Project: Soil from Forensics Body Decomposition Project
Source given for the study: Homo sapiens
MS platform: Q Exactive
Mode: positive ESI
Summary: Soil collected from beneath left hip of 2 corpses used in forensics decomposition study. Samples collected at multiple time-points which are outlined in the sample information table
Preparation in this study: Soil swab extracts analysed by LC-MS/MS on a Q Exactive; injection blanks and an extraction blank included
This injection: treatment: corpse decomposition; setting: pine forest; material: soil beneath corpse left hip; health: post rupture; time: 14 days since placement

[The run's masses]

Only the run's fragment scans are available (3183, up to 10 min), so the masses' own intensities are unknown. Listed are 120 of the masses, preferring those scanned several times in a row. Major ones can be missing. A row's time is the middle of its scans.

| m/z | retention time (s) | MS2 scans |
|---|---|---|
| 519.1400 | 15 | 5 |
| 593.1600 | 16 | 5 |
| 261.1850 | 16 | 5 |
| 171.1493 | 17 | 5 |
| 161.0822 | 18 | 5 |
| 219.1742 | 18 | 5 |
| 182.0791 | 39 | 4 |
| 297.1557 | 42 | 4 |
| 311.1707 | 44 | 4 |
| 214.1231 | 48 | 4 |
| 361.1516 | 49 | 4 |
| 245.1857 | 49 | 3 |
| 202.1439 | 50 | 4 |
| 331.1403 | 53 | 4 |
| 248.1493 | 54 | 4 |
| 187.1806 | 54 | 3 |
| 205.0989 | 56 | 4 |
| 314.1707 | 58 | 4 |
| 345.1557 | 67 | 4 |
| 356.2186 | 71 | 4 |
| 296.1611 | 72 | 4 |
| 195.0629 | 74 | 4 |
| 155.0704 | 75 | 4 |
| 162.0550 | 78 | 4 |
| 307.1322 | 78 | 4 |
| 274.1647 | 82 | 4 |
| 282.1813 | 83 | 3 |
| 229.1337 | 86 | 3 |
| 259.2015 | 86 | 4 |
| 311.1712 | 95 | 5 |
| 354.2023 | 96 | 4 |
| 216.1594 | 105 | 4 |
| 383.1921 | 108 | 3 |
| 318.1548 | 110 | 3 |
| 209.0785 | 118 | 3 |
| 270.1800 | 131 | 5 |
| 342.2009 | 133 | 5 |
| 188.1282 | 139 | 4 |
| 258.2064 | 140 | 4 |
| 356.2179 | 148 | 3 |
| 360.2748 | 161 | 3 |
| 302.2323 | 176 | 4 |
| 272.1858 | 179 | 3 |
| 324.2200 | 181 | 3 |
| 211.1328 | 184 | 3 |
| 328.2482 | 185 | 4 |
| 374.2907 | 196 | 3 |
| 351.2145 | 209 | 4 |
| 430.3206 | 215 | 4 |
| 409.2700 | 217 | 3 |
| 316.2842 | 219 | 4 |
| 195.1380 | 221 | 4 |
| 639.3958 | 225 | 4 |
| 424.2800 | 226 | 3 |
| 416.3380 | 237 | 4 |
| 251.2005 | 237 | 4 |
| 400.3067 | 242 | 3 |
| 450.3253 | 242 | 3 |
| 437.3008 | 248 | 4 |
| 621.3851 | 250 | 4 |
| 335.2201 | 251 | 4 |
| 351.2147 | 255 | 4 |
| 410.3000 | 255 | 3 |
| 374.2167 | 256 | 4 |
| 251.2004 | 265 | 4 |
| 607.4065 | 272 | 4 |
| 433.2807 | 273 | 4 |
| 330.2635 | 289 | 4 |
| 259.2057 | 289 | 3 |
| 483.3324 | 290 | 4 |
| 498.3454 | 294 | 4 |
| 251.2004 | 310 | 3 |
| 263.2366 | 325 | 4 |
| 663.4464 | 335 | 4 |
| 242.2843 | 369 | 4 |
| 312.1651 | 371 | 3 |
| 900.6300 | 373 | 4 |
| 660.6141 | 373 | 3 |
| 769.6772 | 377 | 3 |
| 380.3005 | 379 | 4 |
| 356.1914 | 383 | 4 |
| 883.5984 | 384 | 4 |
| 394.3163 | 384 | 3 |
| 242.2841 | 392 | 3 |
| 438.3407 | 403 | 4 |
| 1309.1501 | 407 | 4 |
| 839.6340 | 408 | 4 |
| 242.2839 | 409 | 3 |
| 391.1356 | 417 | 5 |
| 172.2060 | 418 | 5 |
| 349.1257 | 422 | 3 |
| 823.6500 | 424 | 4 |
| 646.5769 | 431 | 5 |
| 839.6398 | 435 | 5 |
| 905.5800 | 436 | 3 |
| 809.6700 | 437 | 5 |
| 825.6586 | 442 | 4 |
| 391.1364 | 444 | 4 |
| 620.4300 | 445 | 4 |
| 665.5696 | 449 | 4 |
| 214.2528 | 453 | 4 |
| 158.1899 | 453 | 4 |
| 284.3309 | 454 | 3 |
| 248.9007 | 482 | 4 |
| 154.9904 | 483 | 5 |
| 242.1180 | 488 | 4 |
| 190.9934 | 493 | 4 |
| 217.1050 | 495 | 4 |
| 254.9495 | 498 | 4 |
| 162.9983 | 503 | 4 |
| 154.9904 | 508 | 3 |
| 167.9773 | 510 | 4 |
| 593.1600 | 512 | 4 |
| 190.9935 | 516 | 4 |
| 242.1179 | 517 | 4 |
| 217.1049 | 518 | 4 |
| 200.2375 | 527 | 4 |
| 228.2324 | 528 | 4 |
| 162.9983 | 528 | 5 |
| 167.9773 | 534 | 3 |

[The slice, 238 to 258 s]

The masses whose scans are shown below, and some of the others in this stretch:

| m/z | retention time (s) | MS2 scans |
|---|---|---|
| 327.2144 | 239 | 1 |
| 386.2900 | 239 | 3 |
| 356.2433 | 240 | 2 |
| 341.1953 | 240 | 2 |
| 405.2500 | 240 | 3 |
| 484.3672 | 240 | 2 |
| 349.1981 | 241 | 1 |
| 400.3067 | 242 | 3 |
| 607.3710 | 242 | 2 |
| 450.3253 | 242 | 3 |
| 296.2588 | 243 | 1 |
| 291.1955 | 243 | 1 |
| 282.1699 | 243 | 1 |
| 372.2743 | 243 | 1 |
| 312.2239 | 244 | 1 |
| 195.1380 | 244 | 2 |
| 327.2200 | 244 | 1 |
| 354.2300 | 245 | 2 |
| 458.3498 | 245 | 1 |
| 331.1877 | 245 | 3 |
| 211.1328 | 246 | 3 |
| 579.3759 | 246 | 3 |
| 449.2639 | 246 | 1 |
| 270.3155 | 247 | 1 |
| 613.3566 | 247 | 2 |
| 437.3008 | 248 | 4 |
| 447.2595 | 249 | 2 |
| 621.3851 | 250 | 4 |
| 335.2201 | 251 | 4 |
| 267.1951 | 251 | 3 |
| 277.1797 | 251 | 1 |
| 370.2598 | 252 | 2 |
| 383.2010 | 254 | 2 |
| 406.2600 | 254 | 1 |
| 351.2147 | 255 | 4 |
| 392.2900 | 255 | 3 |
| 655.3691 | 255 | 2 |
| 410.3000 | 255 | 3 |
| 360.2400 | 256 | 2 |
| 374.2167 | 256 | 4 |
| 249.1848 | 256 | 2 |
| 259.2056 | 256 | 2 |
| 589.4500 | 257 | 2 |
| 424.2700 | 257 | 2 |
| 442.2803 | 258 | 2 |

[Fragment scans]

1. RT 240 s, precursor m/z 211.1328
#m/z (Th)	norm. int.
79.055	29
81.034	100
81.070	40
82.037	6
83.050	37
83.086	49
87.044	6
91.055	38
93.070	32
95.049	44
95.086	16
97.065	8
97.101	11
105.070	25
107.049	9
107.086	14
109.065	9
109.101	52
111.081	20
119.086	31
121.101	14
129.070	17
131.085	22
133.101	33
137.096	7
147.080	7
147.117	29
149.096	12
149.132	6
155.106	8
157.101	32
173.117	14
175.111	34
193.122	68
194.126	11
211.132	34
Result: The ion is C12H19O3+.
Annotated peaks: 79.055 C6H7+; 81.034 C5H5O+; 81.070 C6H9+; 83.050 C5H7O+; 83.086 C6H11+; 87.044 C4H7O2+; 91.055 C7H7+; 93.070 C7H9+; 95.049 C6H7O+; 95.086 C7H11+; 97.065 C6H9O+; 97.101 C7H13+; 105.070 C8H9+; 107.049 C7H7O+; 107.086 C8H11+; 109.065 C7H9O+; 109.101 C8H13+; 111.081 C7H11O+; 119.086 C9H11+; 129.070 C10H9+; 131.085 C10H11+; 137.096 C9H13O+; 147.080 C10H11O+; 147.117 C11H15+; 149.096 C10H13O+; 149.132 C11H17+; 155.106 C9H15O2+; 157.101 C12H13+; 173.117 C9H17O3+; 175.111 C12H15O+; 193.122 C12H17O2+; 211.132 C12H19O3+ precursor

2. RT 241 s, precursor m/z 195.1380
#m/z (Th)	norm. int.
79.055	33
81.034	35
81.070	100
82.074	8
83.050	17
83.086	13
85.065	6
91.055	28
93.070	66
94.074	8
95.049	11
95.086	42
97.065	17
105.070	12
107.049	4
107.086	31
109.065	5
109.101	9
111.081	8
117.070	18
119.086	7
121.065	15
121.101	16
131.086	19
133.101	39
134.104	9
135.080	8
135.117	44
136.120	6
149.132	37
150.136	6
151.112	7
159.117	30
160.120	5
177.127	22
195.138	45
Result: The ion is C12H19O2+.
Annotated peaks: 79.055 C6H7+; 81.034 C5H5O+; 81.070 C6H9+; 83.050 C5H7O+; 83.086 C6H11+; 85.065 C5H9O+; 91.055 C7H7+; 93.070 C7H9+; 95.049 C6H7O+; 95.086 C7H11+; 97.065 C6H9O+; 105.070 C8H9+; 107.049 C7H7O+; 107.086 C8H11+; 109.065 C7H9O+; 109.101 C8H13+; 111.081 C7H11O+; 117.070 C9H9+; 119.086 C9H11+; 121.065 C8H9O+; 131.086 C10H11+; 135.080 C9H11O+; 135.117 C10H15+; 149.132 C11H17+; 151.112 C10H15O+; 159.117 C12H15+; 177.127 C12H17O+; 195.138 C12H19O2+ precursor

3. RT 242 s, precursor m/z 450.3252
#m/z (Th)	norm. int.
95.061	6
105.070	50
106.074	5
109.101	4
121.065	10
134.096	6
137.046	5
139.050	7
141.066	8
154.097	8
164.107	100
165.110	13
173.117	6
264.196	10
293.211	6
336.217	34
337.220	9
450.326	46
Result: Low-mass fragments fit 154.097 C7H12N3O+, 141.066 C6H9N2O2+, 139.050 C6H7N2O2+, 134.096 C9H12N+, 121.065 C8H9O+, 105.070 C8H9+, 95.061 C5H7N2+.

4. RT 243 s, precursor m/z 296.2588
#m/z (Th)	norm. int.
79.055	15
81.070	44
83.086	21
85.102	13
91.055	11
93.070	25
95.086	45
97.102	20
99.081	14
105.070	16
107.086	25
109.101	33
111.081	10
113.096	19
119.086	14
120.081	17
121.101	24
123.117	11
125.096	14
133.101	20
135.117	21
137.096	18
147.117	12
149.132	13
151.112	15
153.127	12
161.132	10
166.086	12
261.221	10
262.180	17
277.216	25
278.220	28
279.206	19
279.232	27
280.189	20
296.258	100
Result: Ion formula probably C18H34NO2+.
Annotated peaks: 79.055 C6H7+; 81.070 C6H9+; 83.086 C6H11+; 85.102 C6H13+; 91.055 C7H7+; 93.070 C7H9+; 95.086 C7H11+; 97.102 C7H13+; 99.081 C6H11O+; 105.070 C8H9+; 107.086 C8H11+; 109.101 C8H13+; 111.081 C7H11O+; 113.096 C7H13O+; 119.086 C9H11+; 120.081 C8H10N+; 123.117 C9H15+; 135.117 C10H15+; 137.096 C9H13O+; 147.117 C11H15+; 149.132 C11H17+; 151.112 C10H15O+; 153.127 C10H17O+; 161.132 C12H17+; 261.221 C18H29O+; 279.232 C18H31O2+; 296.258 C18H34NO2+ precursor

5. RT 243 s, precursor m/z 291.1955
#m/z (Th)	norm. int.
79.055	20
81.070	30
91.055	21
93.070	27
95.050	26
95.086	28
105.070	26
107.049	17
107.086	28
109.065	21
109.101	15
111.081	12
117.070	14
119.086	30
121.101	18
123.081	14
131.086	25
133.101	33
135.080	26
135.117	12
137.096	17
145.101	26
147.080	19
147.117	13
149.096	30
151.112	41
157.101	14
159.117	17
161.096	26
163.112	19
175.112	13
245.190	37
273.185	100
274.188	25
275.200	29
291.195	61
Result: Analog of 8-[3-oxo-2-[(E)-pent-2-enyl]cyclopenten-1-yl]octanoic acid (CCC=CCC1=C(CCCCCCCC(=O)O)CCC1=O); mass difference -2.0157, -H2. Formula C18H26O3, [M+H]+. Suggests two fewer hydrogens (one more ring or double bond). The scaffold is a hypothesis.
Annotated peaks: 79.055 C6H7+; 81.070 C6H9+; 91.055 C7H7+; 93.070 C7H9+; 95.050 C6H7O+; 95.086 C7H11+; 105.070 C8H9+; 107.049 C7H7O+; 107.086 C8H11+; 109.065 C7H9O+; 109.101 C8H13+; 117.070 C9H9+; 119.086 C9H11+; 123.081 C8H11O+; 131.086 C10H11+; 135.080 C9H11O+; 135.117 C10H15+; 137.096 C9H13O+; 145.101 C11H13+; 147.080 C10H11O+; 147.117 C11H15+; 149.096 C10H13O+; 157.101 C12H13+; 159.117 C12H15+; 161.096 C11H13O+; 163.112 C11H15O+; 175.112 C12H15O+; 245.190 C17H25O+; 273.185 C18H25O2+; 291.195 C18H27O3+ precursor

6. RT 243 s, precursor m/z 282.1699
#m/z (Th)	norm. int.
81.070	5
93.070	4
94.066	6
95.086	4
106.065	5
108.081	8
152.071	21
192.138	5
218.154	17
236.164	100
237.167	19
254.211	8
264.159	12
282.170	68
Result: Ion C15H24NO4+, likely [M+H]+ of C15H23NO4; structure open.
Annotated peaks: 81.070 C6H9+; 93.070 C7H9+; 94.066 C6H8N+; 95.086 C7H11+; 106.065 C7H8N+; 108.081 C7H10N+; 152.071 C8H10NO2+; 192.138 C12H18NO+; 218.154 C14H20NO+; 236.164 C14H22NO2+; 264.159 C15H22NO3+; 282.170 C15H24NO4+ precursor

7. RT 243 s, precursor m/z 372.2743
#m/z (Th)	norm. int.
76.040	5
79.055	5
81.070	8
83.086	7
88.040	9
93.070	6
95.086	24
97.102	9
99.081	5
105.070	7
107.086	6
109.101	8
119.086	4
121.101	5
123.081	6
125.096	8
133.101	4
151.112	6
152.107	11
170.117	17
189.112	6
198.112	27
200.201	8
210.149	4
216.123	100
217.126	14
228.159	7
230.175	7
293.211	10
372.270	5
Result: Ion formula probably C20H38NO5+.
Annotated peaks: 76.040 C2H6NO2+; 79.055 C6H7+; 81.070 C6H9+; 83.086 C6H11+; 88.040 C3H6NO2+; 93.070 C7H9+; 95.086 C7H11+; 97.102 C7H13+; 99.081 C6H11O+; 105.070 C8H9+; 107.086 C8H11+; 109.101 C8H13+; 119.086 C9H11+; 123.081 C8H11O+; 151.112 C10H15O+; 152.107 C9H14NO+; 170.117 C9H16NO2+; 189.112 C9H17O4+; 198.112 C10H16NO3+; 200.201 C12H26NO+; 210.149 C12H20NO2+; 216.123 C10H18NO4+; 228.159 C12H22NO3+; 230.175 C12H24NO3+; 293.211 C18H29O3+

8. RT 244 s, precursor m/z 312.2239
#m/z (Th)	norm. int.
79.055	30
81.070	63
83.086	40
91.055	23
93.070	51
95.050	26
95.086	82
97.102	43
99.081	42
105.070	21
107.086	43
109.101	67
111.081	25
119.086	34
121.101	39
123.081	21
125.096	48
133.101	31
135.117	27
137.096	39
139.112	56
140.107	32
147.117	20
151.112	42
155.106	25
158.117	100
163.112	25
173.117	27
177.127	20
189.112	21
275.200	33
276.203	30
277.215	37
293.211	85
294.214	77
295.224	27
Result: Ion formula probably C18H31O4+. The selected precursor is its M+1 isotope peak.

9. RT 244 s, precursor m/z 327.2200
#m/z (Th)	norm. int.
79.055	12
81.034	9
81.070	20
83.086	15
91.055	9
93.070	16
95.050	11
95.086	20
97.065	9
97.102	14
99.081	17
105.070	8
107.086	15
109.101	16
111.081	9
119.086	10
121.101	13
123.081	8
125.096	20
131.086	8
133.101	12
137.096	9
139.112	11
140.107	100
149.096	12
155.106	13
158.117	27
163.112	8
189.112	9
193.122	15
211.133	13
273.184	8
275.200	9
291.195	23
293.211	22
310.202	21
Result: Low-mass fragments fit 140.107 C8H14NO+, 139.112 C9H15O+, 137.096 C9H13O+, 123.081 C8H11O+, 119.086 C9H11+, 111.081 C7H11O+, 109.101 C8H13+, 107.086 C8H11+, 105.070 C8H9+, 99.081 C6H11O+, 97.102 C7H13+, 97.065 C6H9O+, 95.086 C7H11+, 95.050 C6H7O+, 93.070 C7H9+, 91.055 C7H7+, 83.086 C6H11+, 81.070 C6H9+, 81.034 C5H5O+, 79.055 C6H7+.

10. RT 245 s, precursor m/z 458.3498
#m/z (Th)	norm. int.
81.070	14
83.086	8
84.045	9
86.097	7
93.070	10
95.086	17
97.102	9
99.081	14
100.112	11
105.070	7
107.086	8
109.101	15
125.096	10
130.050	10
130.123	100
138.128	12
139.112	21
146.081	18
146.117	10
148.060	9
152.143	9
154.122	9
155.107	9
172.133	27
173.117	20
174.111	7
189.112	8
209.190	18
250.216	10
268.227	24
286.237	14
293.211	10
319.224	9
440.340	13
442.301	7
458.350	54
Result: The ion is C25H48NO6+.
Annotated peaks: 81.070 C6H9+; 83.086 C6H11+; 84.045 C4H6NO+; 86.097 C5H12N+; 93.070 C7H9+; 95.086 C7H11+; 97.102 C7H13+; 99.081 C6H11O+; 100.112 C6H14N+; 105.070 C8H9+; 107.086 C8H11+; 109.101 C8H13+; 130.050 C5H8NO3+; 130.123 C7H16NO+; 138.128 C9H16N+; 139.112 C9H15O+; 146.081 C6H12NO3+; 146.117 C7H16NO2+; 148.060 C5H10NO4+; 152.143 C10H18N+; 154.122 C9H16NO+; 155.107 C9H15O2+; 172.133 C9H18NO2+; 173.117 C9H17O3+; 189.112 C9H17O4+; 209.190 C14H25O+; 250.216 C16H28NO+; 268.227 C16H30NO2+; 286.237 C16H32NO3+; 458.350 C25H48NO6+ precursor

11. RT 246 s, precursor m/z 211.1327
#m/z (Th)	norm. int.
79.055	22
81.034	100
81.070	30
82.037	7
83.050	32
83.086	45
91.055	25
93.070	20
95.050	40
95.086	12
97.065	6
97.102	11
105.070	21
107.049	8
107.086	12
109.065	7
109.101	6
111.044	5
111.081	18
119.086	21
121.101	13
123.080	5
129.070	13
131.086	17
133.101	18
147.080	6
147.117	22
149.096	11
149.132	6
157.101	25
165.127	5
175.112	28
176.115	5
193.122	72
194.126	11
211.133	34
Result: The ion is C12H19O3+.
Annotated peaks: 79.055 C6H7+; 81.034 C5H5O+; 81.070 C6H9+; 83.050 C5H7O+; 83.086 C6H11+; 91.055 C7H7+; 93.070 C7H9+; 95.050 C6H7O+; 95.086 C7H11+; 97.065 C6H9O+; 97.102 C7H13+; 105.070 C8H9+; 107.049 C7H7O+; 107.086 C8H11+; 109.065 C7H9O+; 109.101 C8H13+; 111.044 C6H7O2+; 111.081 C7H11O+; 119.086 C9H11+; 123.080 C8H11O+; 129.070 C10H9+; 131.086 C10H11+; 147.080 C10H11O+; 147.117 C11H15+; 149.096 C10H13O+; 149.132 C11H17+; 157.101 C12H13+; 165.127 C11H17O+; 175.112 C12H15O+; 193.122 C12H17O2+; 211.133 C12H19O3+ precursor

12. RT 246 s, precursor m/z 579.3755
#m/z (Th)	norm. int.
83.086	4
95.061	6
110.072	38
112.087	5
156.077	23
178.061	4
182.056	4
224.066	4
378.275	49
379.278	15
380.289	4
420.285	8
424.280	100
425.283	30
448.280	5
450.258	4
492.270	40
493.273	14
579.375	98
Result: Low-mass fragments fit 156.077 C6H10N3O2+, 110.072 C5H8N3+, 95.061 C5H7N2+. Possible markers: 110.072 (histidine immonium).

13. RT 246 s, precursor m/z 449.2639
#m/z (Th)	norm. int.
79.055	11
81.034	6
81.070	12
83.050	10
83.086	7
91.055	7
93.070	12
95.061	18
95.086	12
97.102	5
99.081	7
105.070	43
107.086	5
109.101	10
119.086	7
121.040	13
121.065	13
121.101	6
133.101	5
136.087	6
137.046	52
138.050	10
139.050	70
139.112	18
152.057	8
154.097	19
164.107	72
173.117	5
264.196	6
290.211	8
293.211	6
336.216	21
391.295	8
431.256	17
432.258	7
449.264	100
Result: Low-mass fragments fit 173.117 C9H17O3+, 154.097 C7H12N3O+, 139.112 C9H15O+, 139.050 C6H7N2O2+, 137.046 C5H5N4O+, 136.087 C7H10N3+, 121.065 C8H9O+, 119.086 C9H11+, 109.101 C8H13+, 107.086 C8H11+, 105.070 C8H9+, 99.081 C6H11O+, 97.102 C7H13+, 95.086 C7H11+, 95.061 C5H7N2+, 93.070 C7H9+, 91.055 C7H7+, 83.086 C6H11+, 83.050 C5H7O+, 81.070 C6H9+, 81.034 C5H5O+, 79.055 C6H7+.

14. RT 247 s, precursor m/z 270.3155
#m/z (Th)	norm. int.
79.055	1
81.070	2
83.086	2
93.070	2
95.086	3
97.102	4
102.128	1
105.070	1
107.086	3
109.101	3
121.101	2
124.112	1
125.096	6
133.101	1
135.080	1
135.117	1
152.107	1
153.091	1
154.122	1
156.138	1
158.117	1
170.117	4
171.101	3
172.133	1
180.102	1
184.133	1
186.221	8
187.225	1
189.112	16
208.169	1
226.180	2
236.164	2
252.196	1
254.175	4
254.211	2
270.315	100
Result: Ion formula probably C18H40N+.

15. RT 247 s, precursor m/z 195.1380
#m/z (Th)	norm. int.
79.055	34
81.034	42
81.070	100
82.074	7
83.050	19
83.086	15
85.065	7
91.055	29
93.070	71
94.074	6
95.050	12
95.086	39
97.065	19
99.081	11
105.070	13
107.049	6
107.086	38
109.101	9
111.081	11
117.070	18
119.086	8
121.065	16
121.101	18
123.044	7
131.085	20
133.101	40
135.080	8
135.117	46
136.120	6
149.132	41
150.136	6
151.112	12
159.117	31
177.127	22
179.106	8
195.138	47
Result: The ion is C12H19O2+.
Annotated peaks: 79.055 C6H7+; 81.034 C5H5O+; 81.070 C6H9+; 83.050 C5H7O+; 83.086 C6H11+; 85.065 C5H9O+; 91.055 C7H7+; 93.070 C7H9+; 95.050 C6H7O+; 95.086 C7H11+; 97.065 C6H9O+; 99.081 C6H11O+; 105.070 C8H9+; 107.049 C7H7O+; 107.086 C8H11+; 109.101 C8H13+; 111.081 C7H11O+; 117.070 C9H9+; 119.086 C9H11+; 121.065 C8H9O+; 123.044 C7H7O2+; 131.085 C10H11+; 135.080 C9H11O+; 135.117 C10H15+; 149.132 C11H17+; 151.112 C10H15O+; 159.117 C12H15+; 177.127 C12H17O+; 179.106 C11H15O2+; 195.138 C12H19O2+ precursor

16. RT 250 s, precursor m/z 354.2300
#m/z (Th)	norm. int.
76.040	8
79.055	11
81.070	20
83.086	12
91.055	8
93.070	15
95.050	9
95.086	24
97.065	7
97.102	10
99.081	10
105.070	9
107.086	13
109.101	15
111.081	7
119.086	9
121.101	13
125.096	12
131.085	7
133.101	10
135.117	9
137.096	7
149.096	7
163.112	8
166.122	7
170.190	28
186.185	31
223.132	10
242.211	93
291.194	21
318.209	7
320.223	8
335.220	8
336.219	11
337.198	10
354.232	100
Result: Low-mass fragments fit 170.190 C11H24N+, 149.096 C10H13O+, 135.117 C10H15+, 131.085 C10H11+, 119.086 C9H11+, 111.081 C7H11O+, 109.101 C8H13+, 107.086 C8H11+, 105.070 C8H9+, 99.081 C6H11O+, 97.102 C7H13+, 97.065 C6H9O+, 95.086 C7H11+, 95.050 C6H7O+, 93.070 C7H9+, 91.055 C7H7+, 83.086 C6H11+, 81.070 C6H9+, 79.055 C6H7+, 76.040 C2H6NO2+. Candidate ion formulas, none certain: C16H36NO5S+ 0.14.

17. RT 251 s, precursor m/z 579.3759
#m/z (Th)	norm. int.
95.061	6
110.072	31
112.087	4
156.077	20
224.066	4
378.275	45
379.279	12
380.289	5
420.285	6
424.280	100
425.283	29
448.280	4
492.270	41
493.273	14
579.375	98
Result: Low-mass fragments fit 156.077 C6H10N3O2+, 110.072 C5H8N3+, 95.061 C5H7N2+. Possible markers: 110.072 (histidine immonium).

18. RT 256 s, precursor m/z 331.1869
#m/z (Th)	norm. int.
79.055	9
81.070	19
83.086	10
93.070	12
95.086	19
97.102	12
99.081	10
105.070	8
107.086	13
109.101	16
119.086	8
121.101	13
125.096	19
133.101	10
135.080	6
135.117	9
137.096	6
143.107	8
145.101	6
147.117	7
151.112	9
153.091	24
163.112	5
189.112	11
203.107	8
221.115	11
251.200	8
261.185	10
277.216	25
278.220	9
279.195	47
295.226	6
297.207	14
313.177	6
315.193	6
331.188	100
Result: Ion formula probably C18H28NaO4+. This scan alone may not settle the call.
Annotated peaks: 79.055 C6H7+; 81.070 C6H9+; 83.086 C6H11+; 93.070 C7H9+; 95.086 C7H11+; 97.102 C7H13+; 99.081 C6H11O+; 105.070 C8H9+; 107.086 C8H11+; 109.101 C8H13+; 119.086 C9H11+; 135.080 C9H11O+; 135.117 C10H15+; 137.096 C9H13O+; 143.107 C8H15O2+; 145.101 C11H13+; 147.117 C11H15+; 151.112 C10H15O+; 153.091 C9H13O2+; 163.112 C11H15O+; 189.112 C9H17O4+; 203.107 C13H15O2+; 221.115 C11H18NaO3+; 251.200 C16H27O2+; 261.185 C17H25O2+; 279.195 C17H27O3+; 313.177 C18H26NaO3+; 331.188 C18H28NaO4+ precursor

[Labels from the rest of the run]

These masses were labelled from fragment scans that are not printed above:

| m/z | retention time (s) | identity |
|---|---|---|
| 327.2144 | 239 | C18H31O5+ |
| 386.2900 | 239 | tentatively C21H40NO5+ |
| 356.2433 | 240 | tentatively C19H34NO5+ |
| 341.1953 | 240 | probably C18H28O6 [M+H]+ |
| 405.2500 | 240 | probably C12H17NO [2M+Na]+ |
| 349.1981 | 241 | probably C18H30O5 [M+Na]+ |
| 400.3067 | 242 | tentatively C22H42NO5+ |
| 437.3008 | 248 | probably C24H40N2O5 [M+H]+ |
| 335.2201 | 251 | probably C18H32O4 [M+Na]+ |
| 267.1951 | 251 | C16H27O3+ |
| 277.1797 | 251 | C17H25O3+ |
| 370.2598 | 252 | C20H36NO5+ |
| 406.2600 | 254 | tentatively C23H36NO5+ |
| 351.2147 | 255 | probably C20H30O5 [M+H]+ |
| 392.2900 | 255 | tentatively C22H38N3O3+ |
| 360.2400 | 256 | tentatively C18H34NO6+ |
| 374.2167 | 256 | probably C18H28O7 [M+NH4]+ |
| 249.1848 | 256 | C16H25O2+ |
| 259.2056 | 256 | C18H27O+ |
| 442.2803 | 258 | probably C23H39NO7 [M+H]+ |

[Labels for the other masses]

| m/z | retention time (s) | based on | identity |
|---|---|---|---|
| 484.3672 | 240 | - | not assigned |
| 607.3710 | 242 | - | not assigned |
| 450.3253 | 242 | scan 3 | not assigned |
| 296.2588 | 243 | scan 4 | tentatively C18H34NO2+ |
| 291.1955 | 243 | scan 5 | probably C18H26O3 [M+H]+ |
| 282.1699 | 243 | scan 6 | probably C15H23NO4 [M+H]+ |
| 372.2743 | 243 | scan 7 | tentatively C20H38NO5+ |
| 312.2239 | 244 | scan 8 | perhaps an isotope peak of C18H31O4+ |
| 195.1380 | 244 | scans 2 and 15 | C12H19O2+ |
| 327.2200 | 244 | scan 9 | not assigned |
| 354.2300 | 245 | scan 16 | not assigned |
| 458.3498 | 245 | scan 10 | C25H48NO6+ |
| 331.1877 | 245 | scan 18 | tentatively C18H28NaO4+ |
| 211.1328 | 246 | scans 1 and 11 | C12H19O3+ |
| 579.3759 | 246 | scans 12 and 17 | not assigned |
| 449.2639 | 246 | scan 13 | not assigned |
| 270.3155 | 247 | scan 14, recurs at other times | tentatively C18H40N+ (perhaps background, or a peak's tail) |
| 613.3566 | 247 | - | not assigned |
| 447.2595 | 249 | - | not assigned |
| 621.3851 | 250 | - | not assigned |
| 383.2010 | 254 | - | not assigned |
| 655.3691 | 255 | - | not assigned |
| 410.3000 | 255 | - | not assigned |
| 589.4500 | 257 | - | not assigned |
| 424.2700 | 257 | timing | probably [M+H-H2O]+ of the molecule that gives 442.2803 (C23H39NO7) |

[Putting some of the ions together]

- At 258 s, 2 masses probably come from one molecule, C23H39NO7: 442.2803 [M+H]+ and 424.2700 [M+H-H2O]+.